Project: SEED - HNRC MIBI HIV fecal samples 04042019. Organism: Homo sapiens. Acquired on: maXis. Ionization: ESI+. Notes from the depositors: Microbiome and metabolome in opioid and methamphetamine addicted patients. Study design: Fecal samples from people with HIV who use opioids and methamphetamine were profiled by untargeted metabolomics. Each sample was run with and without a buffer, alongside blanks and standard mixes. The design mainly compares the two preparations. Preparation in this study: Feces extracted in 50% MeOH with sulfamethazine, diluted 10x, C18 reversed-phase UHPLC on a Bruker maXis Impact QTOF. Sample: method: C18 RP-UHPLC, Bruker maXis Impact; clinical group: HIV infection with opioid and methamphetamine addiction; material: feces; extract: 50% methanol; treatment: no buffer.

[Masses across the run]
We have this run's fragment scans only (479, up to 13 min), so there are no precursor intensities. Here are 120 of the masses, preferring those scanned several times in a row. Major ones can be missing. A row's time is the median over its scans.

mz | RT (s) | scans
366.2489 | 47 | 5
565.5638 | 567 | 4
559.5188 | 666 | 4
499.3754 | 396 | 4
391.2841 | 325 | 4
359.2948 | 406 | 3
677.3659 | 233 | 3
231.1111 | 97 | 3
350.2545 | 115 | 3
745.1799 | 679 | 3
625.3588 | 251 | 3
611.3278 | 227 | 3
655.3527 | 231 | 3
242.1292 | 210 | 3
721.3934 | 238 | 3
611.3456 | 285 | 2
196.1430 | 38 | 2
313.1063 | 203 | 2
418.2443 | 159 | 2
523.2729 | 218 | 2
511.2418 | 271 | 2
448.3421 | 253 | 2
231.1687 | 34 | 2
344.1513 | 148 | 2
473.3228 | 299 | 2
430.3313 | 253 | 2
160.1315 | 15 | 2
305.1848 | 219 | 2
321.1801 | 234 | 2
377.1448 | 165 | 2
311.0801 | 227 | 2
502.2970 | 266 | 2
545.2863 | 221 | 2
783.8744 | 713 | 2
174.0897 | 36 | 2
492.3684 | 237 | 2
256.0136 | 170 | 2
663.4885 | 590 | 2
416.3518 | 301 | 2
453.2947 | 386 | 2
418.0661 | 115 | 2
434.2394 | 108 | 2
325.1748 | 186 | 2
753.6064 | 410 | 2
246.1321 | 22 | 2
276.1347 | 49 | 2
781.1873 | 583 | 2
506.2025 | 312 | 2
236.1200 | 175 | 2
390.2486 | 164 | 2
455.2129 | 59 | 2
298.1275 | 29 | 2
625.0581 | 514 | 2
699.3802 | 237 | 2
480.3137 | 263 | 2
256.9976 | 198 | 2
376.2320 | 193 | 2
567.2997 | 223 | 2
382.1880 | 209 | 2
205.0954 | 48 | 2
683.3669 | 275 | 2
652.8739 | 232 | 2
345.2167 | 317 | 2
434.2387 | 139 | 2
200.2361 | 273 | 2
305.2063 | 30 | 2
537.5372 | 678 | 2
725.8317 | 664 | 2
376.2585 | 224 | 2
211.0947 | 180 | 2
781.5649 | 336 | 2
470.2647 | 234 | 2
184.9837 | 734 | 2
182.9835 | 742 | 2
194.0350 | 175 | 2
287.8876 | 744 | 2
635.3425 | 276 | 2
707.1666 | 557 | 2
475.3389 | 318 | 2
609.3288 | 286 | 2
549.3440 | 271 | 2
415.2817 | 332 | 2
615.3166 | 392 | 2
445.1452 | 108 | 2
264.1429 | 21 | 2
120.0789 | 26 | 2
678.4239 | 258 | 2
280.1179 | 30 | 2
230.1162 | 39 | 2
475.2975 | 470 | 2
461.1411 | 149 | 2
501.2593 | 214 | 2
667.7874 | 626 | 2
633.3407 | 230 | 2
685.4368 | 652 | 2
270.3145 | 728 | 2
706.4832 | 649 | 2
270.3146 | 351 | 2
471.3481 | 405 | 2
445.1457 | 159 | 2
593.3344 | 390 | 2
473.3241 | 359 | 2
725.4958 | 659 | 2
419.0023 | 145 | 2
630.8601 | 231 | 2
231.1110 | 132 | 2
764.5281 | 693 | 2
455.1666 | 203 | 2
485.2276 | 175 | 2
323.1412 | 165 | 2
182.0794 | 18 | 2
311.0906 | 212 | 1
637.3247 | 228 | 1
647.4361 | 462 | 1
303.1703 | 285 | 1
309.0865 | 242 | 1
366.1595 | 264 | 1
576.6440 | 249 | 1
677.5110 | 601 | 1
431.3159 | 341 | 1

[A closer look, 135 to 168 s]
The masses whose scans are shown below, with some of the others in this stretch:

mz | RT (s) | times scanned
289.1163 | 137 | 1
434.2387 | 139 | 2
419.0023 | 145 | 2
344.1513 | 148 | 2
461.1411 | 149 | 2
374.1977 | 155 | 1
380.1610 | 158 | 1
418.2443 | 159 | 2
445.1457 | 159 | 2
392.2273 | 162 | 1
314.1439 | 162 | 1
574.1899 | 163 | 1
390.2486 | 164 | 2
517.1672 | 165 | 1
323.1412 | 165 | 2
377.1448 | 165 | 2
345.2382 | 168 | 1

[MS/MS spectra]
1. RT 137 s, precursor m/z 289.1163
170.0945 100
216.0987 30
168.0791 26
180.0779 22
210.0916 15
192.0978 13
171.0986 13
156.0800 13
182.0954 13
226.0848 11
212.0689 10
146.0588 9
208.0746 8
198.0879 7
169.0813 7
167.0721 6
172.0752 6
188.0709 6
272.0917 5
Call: C15H17N2O4+; most likely C15H16N2O4 as [M+H]+. No structure assigned.
Peaks:
  146.0588: C9H8NO+
  156.0800: C11H10N+
  168.0791: C12H10N+
  170.0945: C12H12N+
  172.0752: C11H10NO+
  180.0779: C13H10N+
  182.0954: C13H12N+
  198.0879: C13H12NO+ (C2H5NO3 lost)
  208.0746: C14H10NO+
  212.0689: C13H10NO2+ (C2H7NO2 lost)
  216.0987: C13H14NO2+ (C2H3NO2 lost)
  226.0848: C14H12NO2+ (CH5NO2 lost)
Ranked candidates for C15H16N2O4 [M+H]+:
  O=C(O)CCC1NC(C(=O)O)Cc2c1[nH]c1ccccc21, p=49%
  O=C(O)CCC1(C(=O)O)NCCc2c1[nH]c1ccccc21, p=9%
  none of these, p=42%

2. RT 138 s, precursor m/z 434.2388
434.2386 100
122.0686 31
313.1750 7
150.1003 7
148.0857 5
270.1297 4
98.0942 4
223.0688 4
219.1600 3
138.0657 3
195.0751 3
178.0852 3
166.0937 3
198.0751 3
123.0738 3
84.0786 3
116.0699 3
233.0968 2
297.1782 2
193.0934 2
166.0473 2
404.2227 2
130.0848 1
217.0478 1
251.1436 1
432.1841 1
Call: Tentative composition C21H32N5O5+. Class: Diazinanes.
Peaks:
  116.0699: C5H10NO2+
  130.0848: C6H12NO2+
  138.0657: C6H8N3O+
  148.0857: C8H10N3+
  150.1003: C8H12N3+
  178.0852: C10H12NO2+
  195.0751: C9H11N2O3+
  223.0688: C10H11N2O4+
  297.1782: C15H25N2O4+
  404.2227: C20H30N5O4+ (CH2O lost)
  434.2386: C21H32N5O5+ precursor

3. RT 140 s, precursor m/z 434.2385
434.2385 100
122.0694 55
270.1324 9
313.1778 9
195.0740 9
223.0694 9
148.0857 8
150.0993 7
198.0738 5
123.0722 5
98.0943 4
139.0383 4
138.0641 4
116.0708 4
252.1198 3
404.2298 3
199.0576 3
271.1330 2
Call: Tentative composition C21H32N5O5+. Class: Diazinanes.
Peaks:
  98.0943: C6H12N+
  122.0694: C6H8N3+
  138.0641: C6H8N3O+
  139.0383: C7H7O3+
  148.0857: C8H10N3+
  195.0740: C9H11N2O3+
  198.0738: C9H12NO4+
  199.0576: C9H11O5+
  223.0694: C10H11N2O4+
  252.1198: C13H18NO4+
  434.2385: C21H32N5O5+ precursor

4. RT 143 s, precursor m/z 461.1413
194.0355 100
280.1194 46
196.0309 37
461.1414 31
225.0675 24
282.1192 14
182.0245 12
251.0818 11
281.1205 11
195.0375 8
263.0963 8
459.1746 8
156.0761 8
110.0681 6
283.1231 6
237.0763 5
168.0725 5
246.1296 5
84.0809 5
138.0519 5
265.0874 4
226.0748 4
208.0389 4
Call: C22H26ClN4O3S+; most likely C22H25ClN4O3S as [M+H]+. No structure assigned.
Peaks:
  84.0809: C5H10N+
  156.0761: C6H10N3O2+
  182.0245: C8H8NO2S+
  226.0748: C7H17ClN3OS+
  246.1296: C15H20NS+
  263.0963: C11H20ClN2OS+
  280.1194: C14H19ClN3O+
  282.1192: C16H16N3O2+
  461.1414: C22H26ClN4O3S+ precursor

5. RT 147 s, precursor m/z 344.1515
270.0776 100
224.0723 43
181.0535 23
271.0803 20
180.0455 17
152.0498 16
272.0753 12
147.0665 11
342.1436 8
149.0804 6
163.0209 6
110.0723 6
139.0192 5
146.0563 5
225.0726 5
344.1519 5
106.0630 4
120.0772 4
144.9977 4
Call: Tentative composition C16H26NO5S+.
Peaks:
  106.0630: C7H8N+
  139.0192: C7H7OS+
  147.0665: C9H9NO+•
  149.0804: C6H13O4+
  163.0209: C9H7OS+
  180.0455: C9H10NOS+
  181.0535: C9H11NOS+•
  224.0723: C11H14NO2S+
  270.0776: C12H16NO4S+ (C4H10O lost)
  344.1519: C16H26NO5S+ precursor

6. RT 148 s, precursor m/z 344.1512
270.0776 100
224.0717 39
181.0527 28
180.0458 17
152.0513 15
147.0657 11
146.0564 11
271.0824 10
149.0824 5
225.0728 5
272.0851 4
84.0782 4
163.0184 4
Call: Tentative composition C16H26NO5S+.
Peaks:
  147.0657: C9H9NO+•
  152.0513: C8H10NS+
  180.0458: C9H10NOS+
  181.0527: C9H11NOS+•
  224.0717: C11H14NO2S+
  270.0776: C12H16NO4S+ (C4H10O lost)

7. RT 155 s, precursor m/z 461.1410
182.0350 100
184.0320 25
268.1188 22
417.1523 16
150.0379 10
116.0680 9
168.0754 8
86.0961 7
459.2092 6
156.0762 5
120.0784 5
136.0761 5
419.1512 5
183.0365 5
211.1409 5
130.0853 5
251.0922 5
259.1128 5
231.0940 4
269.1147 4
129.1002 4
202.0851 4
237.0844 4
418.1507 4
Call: Tentative composition C22H26ClN4O3S+. A better scan would help confirm this.
Peaks:
  86.0961: C5H12N+
  129.1002: C6H13N2O+
  130.0853: C6H12NO2+
  156.0762: C6H10N3O2+
  168.0754: C7H10N3O2+
  182.0350: C9H9ClNO+
  184.0320: C12H8S+•
  202.0851: C12H12NO2+
  211.1409: C11H19N2O2+
  259.1128: C16H19OS+
  268.1188: C13H19ClN3O+

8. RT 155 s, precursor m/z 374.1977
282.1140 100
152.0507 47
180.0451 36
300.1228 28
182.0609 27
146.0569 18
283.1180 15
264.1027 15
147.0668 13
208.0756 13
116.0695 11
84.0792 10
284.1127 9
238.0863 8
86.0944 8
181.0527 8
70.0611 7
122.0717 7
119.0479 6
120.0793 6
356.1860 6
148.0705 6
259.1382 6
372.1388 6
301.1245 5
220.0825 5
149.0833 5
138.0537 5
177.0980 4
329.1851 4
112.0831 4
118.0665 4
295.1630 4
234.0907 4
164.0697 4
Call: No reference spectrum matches. No formula scored well. By mass alone: 120.0793 C8H10N+, 116.0695 C5H10NO2+, 86.0944 C5H12N+, 84.0792 C5H10N+.

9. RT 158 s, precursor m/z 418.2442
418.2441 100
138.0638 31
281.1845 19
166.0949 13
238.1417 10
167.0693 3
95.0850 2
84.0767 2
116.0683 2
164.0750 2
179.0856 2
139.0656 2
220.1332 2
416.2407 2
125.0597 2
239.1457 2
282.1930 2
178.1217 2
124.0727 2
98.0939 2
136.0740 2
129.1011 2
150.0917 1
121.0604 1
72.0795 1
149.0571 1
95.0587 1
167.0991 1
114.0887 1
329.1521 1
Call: [M+H]+ of C21H31N5O4; a weak lead is O=C1CC2(CCCC2)C(O)C(=O)N1CCCCN1CCN(c2ncc(O)cn2)CC1 or something close to it. Class: Diazinanes.
Peaks:
  72.0795: C4H10N+
  95.0587: C5H7N2+
  95.0850: C7H11+
  121.0604: C3H9N2O3+
  125.0597: C7H9O2+
  129.1011: C6H13N2O+
  136.0740: C8H10NO+
  138.0638: C6H8N3O+
  166.0949: C8H12N3O+
  167.0693: C9H11O3+
  178.1217: C11H16NO+
  238.1417: C13H20NO3+
  281.1845: C15H25N2O3+
  282.1930: C18H24N3+
Ranked candidates for C21H31N5O4 [M+H]+:
  O=C1CC2(CCCC2)C(O)C(=O)N1CCCCN1CCN(c2ncc(O)cn2)CC1, p=36%
  O=C1CC2(CCC(O)C2)CC(=O)N1CCCCN1CCN(c2ncc(O)cn2)CC1 (in silico), p=6%
  O=C1CC2(CCCC2)C(C(=O)NCCCCN2CCN(c3ncc(O)cn3)CC2)O1 (in silico), p=3%
  none of these, p=55%

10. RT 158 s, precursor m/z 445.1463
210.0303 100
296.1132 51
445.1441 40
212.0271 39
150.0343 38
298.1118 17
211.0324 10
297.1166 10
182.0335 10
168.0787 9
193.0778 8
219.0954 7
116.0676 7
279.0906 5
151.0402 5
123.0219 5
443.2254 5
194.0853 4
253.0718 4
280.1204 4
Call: C22H26ClN4O2S+; most likely C22H25ClN4O2S as [M+H]+. No structure assigned. Class: Indoles and derivatives.
Peaks:
  193.0778: C10H13N2S+
  219.0954: C11H20ClS+
  298.1118: C14H21ClN3S+
  445.1441: C22H26ClN4O2S+ precursor

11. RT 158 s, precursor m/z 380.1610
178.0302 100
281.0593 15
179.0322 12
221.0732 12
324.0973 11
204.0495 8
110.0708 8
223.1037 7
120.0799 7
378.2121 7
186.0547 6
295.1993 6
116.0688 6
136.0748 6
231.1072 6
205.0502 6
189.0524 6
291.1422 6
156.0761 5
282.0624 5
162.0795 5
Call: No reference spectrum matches. No formula scored well. Losses from the precursor: C4H8 to 324.0973. By mass alone: 120.0799 C8H10N+, 116.0688 C5H10NO2+.

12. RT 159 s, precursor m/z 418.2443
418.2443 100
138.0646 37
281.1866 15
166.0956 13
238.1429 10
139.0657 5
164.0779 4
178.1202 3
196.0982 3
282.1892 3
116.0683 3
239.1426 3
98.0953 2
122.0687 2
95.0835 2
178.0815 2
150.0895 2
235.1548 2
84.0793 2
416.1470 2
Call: [M+H]+ of C21H31N5O4; a weak lead is O=C1CC2(CCCC2)C(O)C(=O)N1CCCCN1CCN(c2ncc(O)cn2)CC1 or something close to it. Class: Diazinanes.
Peaks:
  84.0793: C5H10N+
  95.0835: C7H11+
  98.0953: C6H12N+
  138.0646: C6H8N3O+
  150.0895: C9H12NO+
  166.0956: C8H12N3O+
  178.0815: C5H12N3O4+
  178.1202: C11H16NO+
  238.1429: C13H20NO3+
  239.1426: C17H19O+
  418.2443: C21H32N5O4+ precursor
Ranked candidates for C21H31N5O4 [M+H]+:
  O=C1CC2(CCCC2)C(O)C(=O)N1CCCCN1CCN(c2ncc(O)cn2)CC1, p=36%
  O=C1CC2(CCC(O)C2)CC(=O)N1CCCCN1CCN(c2ncc(O)cn2)CC1 (in silico), p=6%
  O=C1CC2(CCCC2)C(C(=O)NCCCCN2CCN(c3ncc(O)cn3)CC2)O1 (in silico), p=3%
  none of these, p=55%

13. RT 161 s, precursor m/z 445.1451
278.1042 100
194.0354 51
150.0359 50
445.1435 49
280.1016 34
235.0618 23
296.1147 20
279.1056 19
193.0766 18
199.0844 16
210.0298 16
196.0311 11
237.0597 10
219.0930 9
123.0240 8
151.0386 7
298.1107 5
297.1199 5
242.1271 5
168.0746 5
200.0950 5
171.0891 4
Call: C22H26ClN4O2S+; most likely C22H25ClN4O2S as [M+H]+. No structure assigned. A better scan would help confirm this.
Peaks:
  123.0240: C7H7S+
  150.0359: C8H8NS+
  168.0746: C7H10N3O2+
  171.0891: C11H11N2+
  199.0844: C12H11N2O+
  298.1107: C14H21ClN3S+
  445.1435: C22H26ClN4O2S+ precursor

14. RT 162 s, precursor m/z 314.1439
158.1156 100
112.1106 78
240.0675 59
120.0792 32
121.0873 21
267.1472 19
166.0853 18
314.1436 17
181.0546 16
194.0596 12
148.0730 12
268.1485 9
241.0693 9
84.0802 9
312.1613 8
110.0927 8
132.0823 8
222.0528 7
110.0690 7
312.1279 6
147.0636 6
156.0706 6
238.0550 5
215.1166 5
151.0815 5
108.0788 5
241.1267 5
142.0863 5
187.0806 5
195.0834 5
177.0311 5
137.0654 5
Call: Tentative composition C15H24NO4S+. A better scan would help confirm this.
Peaks:
  84.0802: C5H10N+
  108.0788: C7H10N+
  112.1106: C7H14N+
  120.0792: C8H10N+
  121.0873: C8H11N+•
  132.0823: C6H14NS+
  147.0636: C6H11O4+
  158.1156: C8H16NO2+
  166.0853: C9H12NO2+
  181.0546: C9H11NOS+•
  195.0834: C11H15OS+
  240.0675: C11H14NO3S+ (C4H10O lost)

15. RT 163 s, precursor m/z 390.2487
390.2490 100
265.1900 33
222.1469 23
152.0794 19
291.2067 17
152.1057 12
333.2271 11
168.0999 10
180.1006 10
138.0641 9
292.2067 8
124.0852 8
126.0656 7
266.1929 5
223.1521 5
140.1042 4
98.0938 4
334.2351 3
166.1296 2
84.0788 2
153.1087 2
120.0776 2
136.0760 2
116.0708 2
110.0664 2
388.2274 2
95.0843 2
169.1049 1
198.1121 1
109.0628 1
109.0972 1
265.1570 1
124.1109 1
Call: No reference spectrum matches. No formula scored well. By mass alone: 84.0788 C5H10N+.

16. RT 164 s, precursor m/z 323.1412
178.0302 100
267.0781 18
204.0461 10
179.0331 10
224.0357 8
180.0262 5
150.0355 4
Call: C16H23N2O3S+; most likely C16H22N2O3S as [M+H]+. No structure assigned.
Peaks:
  150.0355: C8H8NS+
  178.0302: C9H8NOS+
  204.0461: C11H10NOS+
  224.0357: C10H10NO3S+ (C6H13N lost)
  267.0781: C12H15N2O3S+ (C4H8 lost)

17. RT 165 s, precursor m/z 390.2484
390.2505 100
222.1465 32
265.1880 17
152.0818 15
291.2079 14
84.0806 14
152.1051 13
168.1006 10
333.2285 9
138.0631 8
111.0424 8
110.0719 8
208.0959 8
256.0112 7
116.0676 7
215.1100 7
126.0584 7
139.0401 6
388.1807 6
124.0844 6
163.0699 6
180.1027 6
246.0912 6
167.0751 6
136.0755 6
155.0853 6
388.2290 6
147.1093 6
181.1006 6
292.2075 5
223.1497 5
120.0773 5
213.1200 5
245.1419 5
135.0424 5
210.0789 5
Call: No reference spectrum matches. No formula scored well. By mass alone: 155.0853 C12H11+, 136.0755 C8H10NO+, 84.0806 C5H10N+.

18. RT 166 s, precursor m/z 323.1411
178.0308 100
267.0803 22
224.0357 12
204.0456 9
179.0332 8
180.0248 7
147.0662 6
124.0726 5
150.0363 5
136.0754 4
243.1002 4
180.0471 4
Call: C16H23N2O3S+; most likely C16H22N2O3S as [M+H]+. No structure assigned.
Peaks:
  136.0754: C8H10NO+
  150.0363: C8H8NS+
  178.0308: C9H8NOS+
  180.0471: C9H10NOS+
  204.0456: C11H10NOS+
  224.0357: C10H10NO3S+ (C6H13N lost)
  243.1002: C15H15O3+

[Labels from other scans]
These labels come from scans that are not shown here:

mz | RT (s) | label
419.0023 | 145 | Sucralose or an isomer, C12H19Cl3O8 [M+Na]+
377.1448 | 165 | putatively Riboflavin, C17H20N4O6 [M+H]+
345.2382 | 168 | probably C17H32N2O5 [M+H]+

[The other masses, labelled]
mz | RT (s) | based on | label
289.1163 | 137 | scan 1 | probably C15H16N2O4 [M+H]+
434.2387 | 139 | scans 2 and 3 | tentatively C21H32N5O5+
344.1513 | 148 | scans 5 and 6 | tentatively C16H26NO5S+
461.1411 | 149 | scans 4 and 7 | probably C22H25ClN4O3S [M+H]+
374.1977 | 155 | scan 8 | unknown
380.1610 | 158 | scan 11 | unknown
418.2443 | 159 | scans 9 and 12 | tentatively O=C1CC2(CCCC2)C(O)C(=O)N1CCCCN1CCN(c2ncc(O)cn2)CC1 or an isomer, C21H31N5O4 [M+H]+
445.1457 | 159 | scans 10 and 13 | probably C22H25ClN4O2S [M+H]+
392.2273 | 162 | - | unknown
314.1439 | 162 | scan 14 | tentatively C15H24NO4S+
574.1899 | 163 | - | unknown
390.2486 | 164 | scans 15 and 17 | unknown
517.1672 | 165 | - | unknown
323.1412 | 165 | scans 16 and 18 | probably C16H22N2O3S [M+H]+